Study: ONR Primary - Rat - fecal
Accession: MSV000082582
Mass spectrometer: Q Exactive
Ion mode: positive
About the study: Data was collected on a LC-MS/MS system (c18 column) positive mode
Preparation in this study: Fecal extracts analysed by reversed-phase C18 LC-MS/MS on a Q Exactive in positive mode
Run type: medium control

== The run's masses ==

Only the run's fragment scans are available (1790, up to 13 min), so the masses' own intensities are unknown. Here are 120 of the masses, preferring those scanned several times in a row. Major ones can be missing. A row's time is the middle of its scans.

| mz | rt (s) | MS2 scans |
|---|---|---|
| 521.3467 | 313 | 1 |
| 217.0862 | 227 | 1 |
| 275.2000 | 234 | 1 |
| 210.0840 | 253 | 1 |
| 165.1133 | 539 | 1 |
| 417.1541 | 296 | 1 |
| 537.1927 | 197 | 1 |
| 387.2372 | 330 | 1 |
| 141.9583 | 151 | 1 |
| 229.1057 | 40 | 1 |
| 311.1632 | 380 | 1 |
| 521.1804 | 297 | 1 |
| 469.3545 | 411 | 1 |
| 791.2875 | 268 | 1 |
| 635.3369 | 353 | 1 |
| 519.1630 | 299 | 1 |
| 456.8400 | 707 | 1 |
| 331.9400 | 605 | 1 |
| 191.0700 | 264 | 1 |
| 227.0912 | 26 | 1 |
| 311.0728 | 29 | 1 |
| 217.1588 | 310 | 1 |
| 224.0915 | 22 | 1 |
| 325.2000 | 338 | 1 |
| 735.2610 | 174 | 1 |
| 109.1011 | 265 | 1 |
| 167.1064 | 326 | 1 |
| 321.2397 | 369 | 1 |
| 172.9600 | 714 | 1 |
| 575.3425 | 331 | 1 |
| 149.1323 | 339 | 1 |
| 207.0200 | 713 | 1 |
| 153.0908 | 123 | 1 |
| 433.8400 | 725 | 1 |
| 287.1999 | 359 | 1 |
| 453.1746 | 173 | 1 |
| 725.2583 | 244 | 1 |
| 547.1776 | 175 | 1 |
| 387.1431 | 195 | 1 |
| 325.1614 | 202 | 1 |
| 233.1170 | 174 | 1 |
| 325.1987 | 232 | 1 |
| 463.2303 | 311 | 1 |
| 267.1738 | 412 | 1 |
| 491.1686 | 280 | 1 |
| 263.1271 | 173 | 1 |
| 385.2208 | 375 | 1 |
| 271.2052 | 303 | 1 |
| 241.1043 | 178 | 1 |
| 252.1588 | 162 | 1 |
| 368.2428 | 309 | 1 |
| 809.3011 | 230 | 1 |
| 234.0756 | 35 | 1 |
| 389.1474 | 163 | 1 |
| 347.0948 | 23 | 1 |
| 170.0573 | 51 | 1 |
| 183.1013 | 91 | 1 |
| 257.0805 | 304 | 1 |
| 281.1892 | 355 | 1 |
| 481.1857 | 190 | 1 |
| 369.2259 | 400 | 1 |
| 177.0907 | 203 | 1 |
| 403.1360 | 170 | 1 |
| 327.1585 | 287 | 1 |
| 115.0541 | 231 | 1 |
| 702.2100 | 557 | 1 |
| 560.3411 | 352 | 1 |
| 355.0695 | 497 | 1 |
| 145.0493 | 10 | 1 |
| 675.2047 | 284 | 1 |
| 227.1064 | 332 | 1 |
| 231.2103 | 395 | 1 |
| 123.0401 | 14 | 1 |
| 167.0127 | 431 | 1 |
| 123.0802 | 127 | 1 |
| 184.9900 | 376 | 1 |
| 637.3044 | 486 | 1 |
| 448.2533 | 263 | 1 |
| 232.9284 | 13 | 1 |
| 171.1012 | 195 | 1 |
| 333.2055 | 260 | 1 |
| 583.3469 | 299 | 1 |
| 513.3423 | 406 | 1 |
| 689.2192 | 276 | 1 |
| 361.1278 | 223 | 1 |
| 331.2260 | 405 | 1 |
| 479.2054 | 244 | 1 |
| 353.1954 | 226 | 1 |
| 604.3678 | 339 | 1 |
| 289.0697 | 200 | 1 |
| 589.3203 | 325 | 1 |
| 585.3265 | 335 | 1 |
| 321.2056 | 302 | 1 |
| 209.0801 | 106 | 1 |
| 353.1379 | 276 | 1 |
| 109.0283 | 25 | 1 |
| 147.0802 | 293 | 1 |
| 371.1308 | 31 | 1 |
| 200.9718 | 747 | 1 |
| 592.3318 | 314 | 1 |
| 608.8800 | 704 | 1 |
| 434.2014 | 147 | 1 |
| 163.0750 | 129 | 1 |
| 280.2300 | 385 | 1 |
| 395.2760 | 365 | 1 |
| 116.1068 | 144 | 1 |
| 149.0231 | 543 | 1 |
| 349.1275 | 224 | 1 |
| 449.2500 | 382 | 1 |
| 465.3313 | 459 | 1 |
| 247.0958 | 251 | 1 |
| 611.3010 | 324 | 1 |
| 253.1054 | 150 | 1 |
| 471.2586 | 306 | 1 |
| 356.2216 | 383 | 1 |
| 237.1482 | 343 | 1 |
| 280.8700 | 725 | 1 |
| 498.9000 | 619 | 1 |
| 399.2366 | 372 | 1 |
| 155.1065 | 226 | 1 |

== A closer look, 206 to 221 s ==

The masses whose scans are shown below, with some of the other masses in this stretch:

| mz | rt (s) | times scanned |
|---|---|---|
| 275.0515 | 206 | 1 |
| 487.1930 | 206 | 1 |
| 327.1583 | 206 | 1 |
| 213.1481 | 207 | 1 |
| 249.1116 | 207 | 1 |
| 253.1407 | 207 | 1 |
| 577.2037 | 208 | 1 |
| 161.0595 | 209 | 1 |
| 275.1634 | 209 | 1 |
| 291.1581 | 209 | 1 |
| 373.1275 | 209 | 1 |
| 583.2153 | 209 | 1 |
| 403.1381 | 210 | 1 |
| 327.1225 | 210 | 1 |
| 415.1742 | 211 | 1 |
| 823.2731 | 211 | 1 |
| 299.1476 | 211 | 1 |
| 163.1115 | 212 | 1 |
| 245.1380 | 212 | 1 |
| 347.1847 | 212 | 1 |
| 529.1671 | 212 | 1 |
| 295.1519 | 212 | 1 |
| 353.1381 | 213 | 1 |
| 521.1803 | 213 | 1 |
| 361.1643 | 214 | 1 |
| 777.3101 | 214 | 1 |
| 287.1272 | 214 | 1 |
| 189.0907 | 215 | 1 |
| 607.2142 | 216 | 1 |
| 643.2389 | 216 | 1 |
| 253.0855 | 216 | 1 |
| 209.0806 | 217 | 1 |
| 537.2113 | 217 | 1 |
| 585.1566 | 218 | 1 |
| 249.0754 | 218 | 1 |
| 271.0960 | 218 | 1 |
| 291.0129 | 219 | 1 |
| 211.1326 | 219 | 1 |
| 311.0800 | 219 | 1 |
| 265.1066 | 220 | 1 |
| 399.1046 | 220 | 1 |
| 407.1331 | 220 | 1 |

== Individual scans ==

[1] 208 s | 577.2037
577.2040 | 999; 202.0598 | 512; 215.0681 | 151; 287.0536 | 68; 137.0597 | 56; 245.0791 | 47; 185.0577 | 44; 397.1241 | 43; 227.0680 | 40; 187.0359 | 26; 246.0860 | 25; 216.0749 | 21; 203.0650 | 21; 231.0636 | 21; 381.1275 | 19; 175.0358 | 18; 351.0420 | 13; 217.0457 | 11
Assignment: Ion C30H34NaO10+, likely [M+Na]+ of C30H34O10; structure open.
Peaks: 577.2040: C30H34NaO10+ (precursor); 245.0791: C12H14NaO4+; 231.0636: C11H12NaO4+; 227.0680: C12H12NaO3+; 215.0681: C11H12NaO3+; 202.0598: C10H11NaO3+•; 187.0359: C9H8NaO3+; 185.0577: C10H10NaO2+; 137.0597: C8H9O2+
Chance of each structure for C30H34O10 [M+Na]+: 0.12 COC1=CC2(C=CC1=O)C(CO)C(c1ccc(O)c(OC)c1)OC2C(CO)Oc1ccc(C=CCO)cc1OC; 0.88 none of these

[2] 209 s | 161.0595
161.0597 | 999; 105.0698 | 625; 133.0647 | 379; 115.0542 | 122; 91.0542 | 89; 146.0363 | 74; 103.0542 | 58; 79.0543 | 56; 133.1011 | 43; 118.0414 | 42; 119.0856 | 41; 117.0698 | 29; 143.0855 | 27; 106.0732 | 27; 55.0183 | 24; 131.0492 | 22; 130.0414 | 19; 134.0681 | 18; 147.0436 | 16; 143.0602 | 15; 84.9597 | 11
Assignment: The ion is C10H9O2+.
Peaks: 161.0597: C10H9O2+ (precursor); 146.0363: C9H6O2+•; 133.0647: C9H9O+; 117.0698: C9H9+; 115.0542: C9H7+; 105.0698: C8H9+; 103.0542: C8H7+; 91.0542: C7H7+; 79.0543: C6H7+

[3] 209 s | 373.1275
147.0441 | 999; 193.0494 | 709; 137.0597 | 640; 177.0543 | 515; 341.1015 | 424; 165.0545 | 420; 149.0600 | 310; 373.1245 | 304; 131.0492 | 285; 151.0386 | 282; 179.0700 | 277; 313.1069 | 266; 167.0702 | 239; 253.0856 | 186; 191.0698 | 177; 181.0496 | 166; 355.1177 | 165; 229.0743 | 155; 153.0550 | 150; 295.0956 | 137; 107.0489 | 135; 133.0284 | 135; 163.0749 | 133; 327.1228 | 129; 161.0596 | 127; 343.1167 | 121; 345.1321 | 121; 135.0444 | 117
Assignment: The ion is C20H21O7+.
Peaks: 373.1245: C20H21O7+ (precursor); 355.1177: C20H19O6+; 345.1321: C19H21O6+; 343.1167: C19H19O6+; 341.1015: C19H17O6+; 327.1228: C19H19O5+; 313.1069: C18H17O5+; 295.0956: C18H15O4+; 253.0856: C16H13O3+; 193.0494: C10H9O4+; 191.0698: C11H11O3+; 181.0496: C9H9O4+; 179.0700: C10H11O3+; 177.0543: C10H9O3+; 167.0702: C9H11O3+; 165.0545: C9H9O3+; 163.0749: C10H11O2+; 161.0596: C10H9O2+; 153.0550: C8H9O3+; 151.0386: C8H7O3+; 149.0600: C9H9O2+; 147.0441: C9H7O2+; 137.0597: C8H9O2+; 135.0444: C8H7O2+; 133.0284: C8H5O2+; 131.0492: C9H7O+; 107.0489: C7H7O+

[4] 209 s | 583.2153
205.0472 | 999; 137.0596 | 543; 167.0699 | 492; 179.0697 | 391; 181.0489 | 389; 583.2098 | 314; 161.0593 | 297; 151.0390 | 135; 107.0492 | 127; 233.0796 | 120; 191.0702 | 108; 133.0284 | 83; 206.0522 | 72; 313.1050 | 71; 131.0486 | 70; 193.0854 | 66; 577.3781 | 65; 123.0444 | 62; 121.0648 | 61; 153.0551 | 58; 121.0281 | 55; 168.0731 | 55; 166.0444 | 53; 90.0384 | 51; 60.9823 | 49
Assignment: Low-mass fragments fit 153.0551 C8H9O3+, 123.0444 C7H7O2+, 121.0648 C8H9O+, 107.0492 C7H7O+.

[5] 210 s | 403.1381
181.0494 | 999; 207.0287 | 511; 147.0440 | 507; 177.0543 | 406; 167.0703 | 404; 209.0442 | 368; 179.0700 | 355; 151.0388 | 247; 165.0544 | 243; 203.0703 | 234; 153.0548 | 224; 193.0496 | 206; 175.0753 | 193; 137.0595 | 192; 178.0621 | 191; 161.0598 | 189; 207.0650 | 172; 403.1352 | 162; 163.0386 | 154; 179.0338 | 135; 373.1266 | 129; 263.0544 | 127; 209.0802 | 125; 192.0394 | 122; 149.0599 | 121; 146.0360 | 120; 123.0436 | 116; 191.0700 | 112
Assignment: Ion C21H23O8+, likely [M+H]+ of C21H22O8; structure open.
Peaks: 403.1352: C21H23O8+ (precursor); 263.0544: C13H11O6+; 209.0802: C11H13O4+; 209.0442: C10H9O5+; 207.0650: C11H11O4+; 207.0287: C10H7O5+; 203.0703: C12H11O3+; 193.0496: C10H9O4+; 191.0700: C11H11O3+; 181.0494: C9H9O4+; 179.0700: C10H11O3+; 179.0338: C9H7O4+; 178.0621: C10H10O3+•; 177.0543: C10H9O3+; 175.0753: C11H11O2+; 167.0703: C9H11O3+; 165.0544: C9H9O3+; 163.0386: C9H7O3+; 161.0598: C10H9O2+; 153.0548: C8H9O3+; 151.0388: C8H7O3+; 149.0599: C9H9O2+; 147.0440: C9H7O2+; 146.0360: C9H6O2+•; 137.0595: C8H9O2+; 123.0436: C7H7O2+
Chance of each structure for C21H22O8 [M+H]+: 0.06 COc1cc(C=C(C=O)Oc2c(OC)cccc2OC)cc(OC)c1OC(C)=O; 0.05 Bilagrewin, COc1cc(C2Oc3cc(C=CC=O)cc(OC)c3OC2CO)cc(OC)c1O; 0.89 none of these

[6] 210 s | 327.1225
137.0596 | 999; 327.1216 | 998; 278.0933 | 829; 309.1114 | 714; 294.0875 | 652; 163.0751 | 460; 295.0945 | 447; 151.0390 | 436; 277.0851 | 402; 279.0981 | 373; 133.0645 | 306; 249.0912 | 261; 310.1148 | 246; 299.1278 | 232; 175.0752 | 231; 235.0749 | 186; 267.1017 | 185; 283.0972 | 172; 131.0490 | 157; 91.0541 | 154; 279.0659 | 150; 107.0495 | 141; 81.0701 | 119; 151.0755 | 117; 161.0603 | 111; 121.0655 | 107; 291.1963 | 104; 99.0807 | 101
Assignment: The ion is C19H19O5+.
Peaks: 327.1216: C19H19O5+ (precursor); 309.1114: C19H17O4+; 299.1278: C18H19O4+; 294.0875: C18H14O4+•; 283.0972: C17H15O4+; 279.0659: C17H11O4+; 278.0933: C18H14O3+•; 277.0851: C18H13O3+; 267.1017: C17H15O3+; 249.0912: C17H13O2+; 235.0749: C16H11O2+; 175.0752: C11H11O2+; 163.0751: C10H11O2+; 161.0603: C10H9O2+; 151.0755: C9H11O2+; 151.0390: C8H7O3+; 137.0596: C8H9O2+; 133.0645: C9H9O+; 131.0490: C9H7O+; 121.0655: C8H9O+; 107.0495: C7H7O+; 99.0807: C6H11O+; 91.0541: C7H7+; 81.0701: C6H9+

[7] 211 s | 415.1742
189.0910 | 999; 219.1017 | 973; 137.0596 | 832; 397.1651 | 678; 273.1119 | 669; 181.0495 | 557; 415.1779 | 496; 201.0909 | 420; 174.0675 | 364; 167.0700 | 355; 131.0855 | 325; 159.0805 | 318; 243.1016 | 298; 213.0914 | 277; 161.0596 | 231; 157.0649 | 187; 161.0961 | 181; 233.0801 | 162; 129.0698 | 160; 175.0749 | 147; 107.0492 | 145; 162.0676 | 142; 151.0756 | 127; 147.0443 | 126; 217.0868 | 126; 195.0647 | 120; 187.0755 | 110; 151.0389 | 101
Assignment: The ion is C23H27O7+.
Peaks: 415.1779: C23H27O7+ (precursor); 397.1651: C23H25O6+; 273.1119: C16H17O4+; 243.1016: C15H15O3+; 233.0801: C13H13O4+; 219.1017: C13H15O3+; 217.0868: C13H13O3+; 213.0914: C14H13O2+; 201.0909: C13H13O2+; 195.0647: C10H11O4+; 189.0910: C12H13O2+; 187.0755: C12H11O2+; 181.0495: C9H9O4+; 175.0749: C11H11O2+; 174.0675: C11H10O2+•; 167.0700: C9H11O3+; 162.0676: C10H10O2+•; 161.0961: C11H13O+; 161.0596: C10H9O2+; 159.0805: C11H11O+; 157.0649: C11H9O+; 151.0756: C9H11O2+; 151.0389: C8H7O3+; 147.0443: C9H7O2+; 137.0596: C8H9O2+; 131.0855: C10H11+; 129.0698: C10H9+; 107.0492: C7H7O+

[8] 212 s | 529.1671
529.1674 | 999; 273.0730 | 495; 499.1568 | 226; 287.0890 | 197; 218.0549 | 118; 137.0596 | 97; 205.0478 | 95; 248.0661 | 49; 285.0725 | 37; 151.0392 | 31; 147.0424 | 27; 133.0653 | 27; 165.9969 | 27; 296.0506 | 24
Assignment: Tentative composition C25H30NaO11+.
Peaks: 529.1674: C25H30NaO11+ (precursor); 499.1568: C24H28NaO10+; 287.0890: C14H16NaO5+; 285.0725: C14H14NaO5+; 273.0730: C13H14NaO5+; 218.0549: C10H11NaO4+•; 205.0478: C9H10NaO4+; 151.0392: C8H7O3+; 147.0424: C7H8NaO2+; 137.0596: C8H9O2+; 133.0653: C9H9O+

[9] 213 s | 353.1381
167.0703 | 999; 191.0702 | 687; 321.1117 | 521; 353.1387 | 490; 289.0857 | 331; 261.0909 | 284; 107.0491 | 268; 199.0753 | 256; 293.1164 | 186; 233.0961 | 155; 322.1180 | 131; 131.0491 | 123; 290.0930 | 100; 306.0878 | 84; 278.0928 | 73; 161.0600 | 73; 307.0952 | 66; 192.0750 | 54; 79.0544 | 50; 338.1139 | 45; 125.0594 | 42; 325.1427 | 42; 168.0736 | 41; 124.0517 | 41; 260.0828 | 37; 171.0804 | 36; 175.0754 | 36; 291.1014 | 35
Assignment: The ion is C21H21O5+.
Peaks: 353.1387: C21H21O5+ (precursor); 325.1427: C20H21O4+; 321.1117: C20H17O4+; 293.1164: C19H17O3+; 290.0930: C19H14O3+•; 289.0857: C19H13O3+; 261.0909: C18H13O2+; 233.0961: C17H13O+; 199.0753: C13H11O2+; 191.0702: C11H11O3+; 167.0703: C9H11O3+; 161.0600: C10H9O2+; 131.0491: C9H7O+; 125.0594: C7H9O2+; 107.0491: C7H7O+; 79.0544: C6H7+

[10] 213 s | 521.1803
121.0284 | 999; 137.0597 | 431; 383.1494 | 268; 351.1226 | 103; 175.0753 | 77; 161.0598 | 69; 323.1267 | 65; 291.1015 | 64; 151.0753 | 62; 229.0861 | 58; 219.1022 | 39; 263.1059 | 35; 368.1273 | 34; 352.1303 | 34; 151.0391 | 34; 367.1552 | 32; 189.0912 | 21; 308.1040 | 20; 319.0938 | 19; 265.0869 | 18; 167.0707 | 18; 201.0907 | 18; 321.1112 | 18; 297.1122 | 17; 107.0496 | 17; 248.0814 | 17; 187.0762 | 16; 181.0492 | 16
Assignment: The ion is C29H29O9+.
Peaks: 383.1494: C22H23O6+; 351.1226: C21H19O5+; 323.1267: C20H19O4+; 291.1015: C19H15O3+; 229.0861: C14H13O3+; 175.0753: C11H11O2+; 161.0598: C10H9O2+; 151.0753: C9H11O2+; 137.0597: C8H9O2+; 121.0284: C7H5O2+

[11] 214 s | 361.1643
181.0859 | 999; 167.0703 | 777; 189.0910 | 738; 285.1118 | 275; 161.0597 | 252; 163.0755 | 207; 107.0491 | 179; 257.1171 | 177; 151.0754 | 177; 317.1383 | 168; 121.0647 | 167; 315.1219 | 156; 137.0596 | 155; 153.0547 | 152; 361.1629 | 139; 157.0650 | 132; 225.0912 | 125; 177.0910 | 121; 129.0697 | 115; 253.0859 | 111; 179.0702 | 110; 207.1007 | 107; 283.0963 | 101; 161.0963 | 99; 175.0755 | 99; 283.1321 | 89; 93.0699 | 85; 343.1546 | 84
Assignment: The ion is C20H25O6+.
Peaks: 361.1629: C20H25O6+ (precursor); 343.1546: C20H23O5+; 317.1383: C18H21O5+; 315.1219: C18H19O5+; 285.1118: C17H17O4+; 283.1321: C18H19O3+; 283.0963: C17H15O4+; 257.1171: C16H17O3+; 225.0912: C15H13O2+; 207.1007: C12H15O3+; 189.0910: C12H13O2+; 181.0859: C10H13O3+; 179.0702: C10H11O3+; 177.0910: C11H13O2+; 175.0755: C11H11O2+; 167.0703: C9H11O3+; 163.0755: C10H11O2+; 161.0963: C11H13O+; 161.0597: C10H9O2+; 157.0650: C11H9O+; 153.0547: C8H9O3+; 151.0754: C9H11O2+; 137.0596: C8H9O2+; 129.0697: C10H9+; 121.0647: C8H9O+; 107.0491: C7H7O+; 93.0699: C7H9+

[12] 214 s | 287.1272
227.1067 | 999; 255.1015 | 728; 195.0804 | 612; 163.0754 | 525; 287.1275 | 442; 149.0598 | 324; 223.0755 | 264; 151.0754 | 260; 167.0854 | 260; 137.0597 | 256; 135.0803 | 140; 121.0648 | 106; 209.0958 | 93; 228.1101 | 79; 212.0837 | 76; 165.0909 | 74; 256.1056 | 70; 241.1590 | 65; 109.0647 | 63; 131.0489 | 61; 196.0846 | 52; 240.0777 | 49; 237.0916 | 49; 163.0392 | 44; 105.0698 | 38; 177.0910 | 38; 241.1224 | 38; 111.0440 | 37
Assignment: Ion C17H19O4+, likely [M+H]+ of C17H18O4; structure open.
Peaks: 287.1275: C17H19O4+ (precursor); 255.1015: C16H15O3+; 237.0916: C16H13O2+; 227.1067: C15H15O2+; 223.0755: C15H11O2+; 209.0958: C15H13O+; 195.0804: C14H11O+; 167.0854: C13H11+; 165.0909: C10H13O2+; 163.0754: C10H11O2+; 163.0392: C9H7O3+; 151.0754: C9H11O2+; 149.0598: C9H9O2+; 137.0597: C8H9O2+; 135.0803: C9H11O+; 131.0489: C9H7O+; 121.0648: C8H9O+; 109.0647: C7H9O+

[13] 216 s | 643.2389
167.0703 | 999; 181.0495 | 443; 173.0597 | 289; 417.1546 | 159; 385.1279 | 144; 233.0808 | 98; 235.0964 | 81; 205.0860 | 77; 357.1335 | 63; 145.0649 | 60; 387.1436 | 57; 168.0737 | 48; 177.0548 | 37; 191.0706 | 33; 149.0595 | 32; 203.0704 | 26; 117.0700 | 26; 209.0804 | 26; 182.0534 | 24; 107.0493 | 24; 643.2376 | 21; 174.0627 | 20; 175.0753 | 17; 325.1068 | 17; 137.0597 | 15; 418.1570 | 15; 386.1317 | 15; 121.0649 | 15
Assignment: Ion C33H39O13+, likely [M+H]+ of C33H38O13; structure open.
Peaks: 643.2376: C33H39O13+ (precursor); 417.1546: C22H25O8+; 387.1436: C21H23O7+; 385.1279: C21H21O7+; 357.1335: C20H21O6+; 235.0964: C13H15O4+; 233.0808: C13H13O4+; 205.0860: C12H13O3+; 181.0495: C9H9O4+; 173.0597: C11H9O2+; 167.0703: C9H11O3+; 145.0649: C10H9O+

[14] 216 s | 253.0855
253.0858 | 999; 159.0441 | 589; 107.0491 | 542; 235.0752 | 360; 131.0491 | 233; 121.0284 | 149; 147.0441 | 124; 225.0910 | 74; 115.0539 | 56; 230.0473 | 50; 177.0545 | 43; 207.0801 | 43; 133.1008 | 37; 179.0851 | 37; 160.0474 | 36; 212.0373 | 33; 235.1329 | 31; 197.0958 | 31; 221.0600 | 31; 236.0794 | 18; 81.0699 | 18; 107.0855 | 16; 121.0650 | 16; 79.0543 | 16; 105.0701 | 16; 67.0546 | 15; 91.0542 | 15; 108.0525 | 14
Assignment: Ion C16H13O3+, likely [M+H]+ of C16H12O3; structure open.
Peaks: 253.0858: C16H13O3+ (precursor); 235.0752: C16H11O2+; 225.0910: C15H13O2+; 221.0600: C15H9O2+; 207.0801: C15H11O+; 197.0958: C14H13O+; 179.0851: C14H11+; 177.0545: C10H9O3+; 159.0441: C10H7O2+; 147.0441: C9H7O2+; 131.0491: C9H7O+; 121.0284: C7H5O2+; 115.0539: C9H7+; 107.0491: C7H7O+
Chance of each structure for C16H12O3 [M+H]+: 0.10 3-[(4-hydroxyphenyl)methylidene]chromen-4-one, O=C1C(=Cc2ccc(O)cc2)COc2ccccc21; 0.90 none of these

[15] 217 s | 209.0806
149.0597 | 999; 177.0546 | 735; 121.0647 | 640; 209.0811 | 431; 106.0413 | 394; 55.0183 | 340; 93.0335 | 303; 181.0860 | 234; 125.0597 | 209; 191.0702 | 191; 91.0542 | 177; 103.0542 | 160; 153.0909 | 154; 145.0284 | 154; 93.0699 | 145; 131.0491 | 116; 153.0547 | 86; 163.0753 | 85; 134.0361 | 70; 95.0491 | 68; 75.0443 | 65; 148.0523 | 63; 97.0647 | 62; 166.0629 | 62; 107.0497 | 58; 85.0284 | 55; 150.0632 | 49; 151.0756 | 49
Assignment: The ion is C11H13O4+.
Peaks: 209.0811: C11H13O4+ (precursor); 191.0702: C11H11O3+; 181.0860: C10H13O3+; 177.0546: C10H9O3+; 163.0753: C10H11O2+; 153.0909: C9H13O2+; 153.0547: C8H9O3+; 151.0756: C9H11O2+; 149.0597: C9H9O2+; 145.0284: C9H5O2+; 131.0491: C9H7O+; 125.0597: C7H9O2+; 121.0647: C8H9O+; 107.0497: C7H7O+; 106.0413: C7H6O+•; 103.0542: C8H7+; 97.0647: C6H9O+; 95.0491: C6H7O+; 93.0699: C7H9+; 93.0335: C6H5O+; 91.0542: C7H7+; 85.0284: C4H5O2+; 75.0443: C3H7O2+; 55.0183: C3H3O+

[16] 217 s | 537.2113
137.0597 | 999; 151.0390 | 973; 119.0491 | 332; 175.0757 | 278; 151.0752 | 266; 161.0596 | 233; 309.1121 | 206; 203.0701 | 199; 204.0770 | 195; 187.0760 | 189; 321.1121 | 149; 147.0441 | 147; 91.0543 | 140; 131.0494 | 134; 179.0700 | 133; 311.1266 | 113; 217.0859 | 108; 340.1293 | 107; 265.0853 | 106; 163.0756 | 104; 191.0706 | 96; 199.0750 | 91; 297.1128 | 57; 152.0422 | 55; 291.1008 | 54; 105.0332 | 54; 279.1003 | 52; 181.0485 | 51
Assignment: Ion C30H33O9+, likely [M+H]+ of C30H32O9; structure open.
Peaks: 340.1293: C20H20O5+•; 321.1121: C20H17O4+; 311.1266: C19H19O4+; 309.1121: C19H17O4+; 297.1128: C18H17O4+; 291.1008: C19H15O3+; 265.0853: C17H13O3+; 217.0859: C13H13O3+; 203.0701: C12H11O3+; 199.0750: C13H11O2+; 191.0706: C11H11O3+; 187.0760: C12H11O2+; 181.0485: C9H9O4+; 179.0700: C10H11O3+; 175.0757: C11H11O2+; 163.0756: C10H11O2+; 161.0596: C10H9O2+; 151.0752: C9H11O2+; 151.0390: C8H7O3+; 147.0441: C9H7O2+; 137.0597: C8H9O2+; 131.0494: C9H7O+; 119.0491: C8H7O+; 105.0332: C7H5O+; 91.0543: C7H7+
Chance of each structure for C30H32O9 [M+H]+: 0.22 Isolappaol A, COc1cc(CC2COC(=O)C2Cc2cc(OC)c3c(c2)C(CO)C(c2ccc(O)c(OC)c2)O3)ccc1O; 0.04 COc1cc(C2Oc3c(OC)cc(C4OCC5C(c6ccc(O)c(OC)c6)OCC45)cc3C2CO)ccc1O; 0.03 COc1ccc(C2OCC3C(c4ccc(OC(=O)C=CC5=CC(O)C(O)C=C5)c(OC)c4)OCC23)cc1OC; 0.71 none of these

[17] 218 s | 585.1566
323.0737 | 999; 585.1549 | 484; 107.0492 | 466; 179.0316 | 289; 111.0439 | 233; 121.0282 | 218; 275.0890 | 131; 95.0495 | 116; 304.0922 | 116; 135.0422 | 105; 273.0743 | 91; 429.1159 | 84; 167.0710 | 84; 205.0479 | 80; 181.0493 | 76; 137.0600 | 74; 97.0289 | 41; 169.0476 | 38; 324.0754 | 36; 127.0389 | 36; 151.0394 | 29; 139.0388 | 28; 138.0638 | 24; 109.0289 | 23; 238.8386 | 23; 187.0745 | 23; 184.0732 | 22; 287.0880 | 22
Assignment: Ion C27H30NaO13+, likely [M+Na]+ of C27H30O13; structure open.
Peaks: 585.1549: C27H30NaO13+ (precursor); 429.1159: C20H22NaO9+; 323.0737: C13H16NaO8+; 304.0922: C14H17NaO6+•; 275.0890: C13H16NaO5+; 205.0479: C9H10NaO4+; 181.0493: C9H9O4+; 179.0316: C7H8NaO4+; 167.0710: C9H11O3+; 137.0600: C8H9O2+; 135.0422: C6H8NaO2+; 121.0282: C7H5O2+; 111.0439: C6H7O2+; 107.0492: C7H7O+; 97.0289: C5H5O2+; 95.0495: C6H7O+

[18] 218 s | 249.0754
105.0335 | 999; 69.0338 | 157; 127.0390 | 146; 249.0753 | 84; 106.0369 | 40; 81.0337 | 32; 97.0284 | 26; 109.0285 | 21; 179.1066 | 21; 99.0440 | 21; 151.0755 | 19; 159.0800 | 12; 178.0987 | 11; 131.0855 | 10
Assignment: The ion is C13H13O5+.
Peaks: 249.0753: C13H13O5+ (precursor); 127.0390: C6H7O3+; 105.0335: C7H5O+; 69.0338: C4H5O+
Chance of each structure: 0.08 O=C(OC1C2OCC(O2)C2OC21)c1ccccc1 as [M+H]+; 0.08 O=C(OC1COC2C(=O)COC12)c1ccccc1 as [M+H]+; 0.05 O=C(OC1C(O)C2COC(O2)C1O)c1ccccc1 as [M+H-H2O]+; 0.03 O=C(OC1C2COC(O2)C2OC12)c1ccccc1 as [M+H]+ (in silico); 0.76 none of these

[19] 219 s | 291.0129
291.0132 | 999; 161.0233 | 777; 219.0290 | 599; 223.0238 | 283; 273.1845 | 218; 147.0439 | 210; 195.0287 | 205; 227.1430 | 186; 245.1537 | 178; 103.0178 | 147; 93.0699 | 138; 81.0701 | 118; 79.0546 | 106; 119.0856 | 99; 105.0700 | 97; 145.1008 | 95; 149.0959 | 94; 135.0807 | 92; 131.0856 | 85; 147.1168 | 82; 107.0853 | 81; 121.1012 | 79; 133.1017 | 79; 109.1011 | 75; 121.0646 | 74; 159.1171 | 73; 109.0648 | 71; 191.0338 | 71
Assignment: Tentative composition C13H7O8+.

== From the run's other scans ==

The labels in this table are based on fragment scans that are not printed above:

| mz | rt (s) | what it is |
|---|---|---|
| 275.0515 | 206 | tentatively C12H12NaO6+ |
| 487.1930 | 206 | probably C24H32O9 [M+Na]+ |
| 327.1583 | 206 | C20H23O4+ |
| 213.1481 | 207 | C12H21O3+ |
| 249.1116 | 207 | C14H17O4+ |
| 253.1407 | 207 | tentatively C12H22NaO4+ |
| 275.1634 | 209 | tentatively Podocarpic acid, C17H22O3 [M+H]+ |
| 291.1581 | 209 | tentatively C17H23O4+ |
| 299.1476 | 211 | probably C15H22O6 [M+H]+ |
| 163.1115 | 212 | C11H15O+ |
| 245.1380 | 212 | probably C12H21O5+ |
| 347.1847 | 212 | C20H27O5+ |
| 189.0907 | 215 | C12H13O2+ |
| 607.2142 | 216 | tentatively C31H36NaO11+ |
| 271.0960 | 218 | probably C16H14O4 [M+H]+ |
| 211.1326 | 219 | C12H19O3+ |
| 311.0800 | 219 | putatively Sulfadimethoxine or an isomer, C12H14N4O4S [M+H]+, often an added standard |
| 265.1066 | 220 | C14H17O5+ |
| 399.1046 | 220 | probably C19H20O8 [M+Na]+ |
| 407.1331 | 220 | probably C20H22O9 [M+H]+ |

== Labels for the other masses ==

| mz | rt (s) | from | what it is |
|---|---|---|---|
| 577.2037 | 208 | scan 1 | probably C30H34O10 [M+Na]+ |
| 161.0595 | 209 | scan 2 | C10H9O2+ |
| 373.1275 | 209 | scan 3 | C20H21O7+ |
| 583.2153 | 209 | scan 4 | no label |
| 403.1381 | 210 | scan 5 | probably C21H22O8 [M+H]+ |
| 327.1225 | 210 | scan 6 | C19H19O5+ |
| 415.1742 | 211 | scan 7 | C23H27O7+ |
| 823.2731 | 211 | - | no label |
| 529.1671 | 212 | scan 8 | tentatively C25H30NaO11+ |
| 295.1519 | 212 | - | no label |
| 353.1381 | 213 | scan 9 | C21H21O5+ |
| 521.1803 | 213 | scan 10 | C29H29O9+ |
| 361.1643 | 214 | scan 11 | C20H25O6+ |
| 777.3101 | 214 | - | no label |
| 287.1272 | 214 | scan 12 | probably C17H18O4 [M+H]+ |
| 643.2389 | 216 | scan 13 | probably C33H38O13 [M+H]+ |
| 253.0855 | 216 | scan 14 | probably C16H12O3 [M+H]+ |
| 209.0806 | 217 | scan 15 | C11H13O4+ |
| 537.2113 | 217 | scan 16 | probably C30H32O9 [M+H]+ |
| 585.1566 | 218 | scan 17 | probably C27H30O13 [M+Na]+ |
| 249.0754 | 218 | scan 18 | C13H13O5+ |
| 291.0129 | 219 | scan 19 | tentatively C13H7O8+ |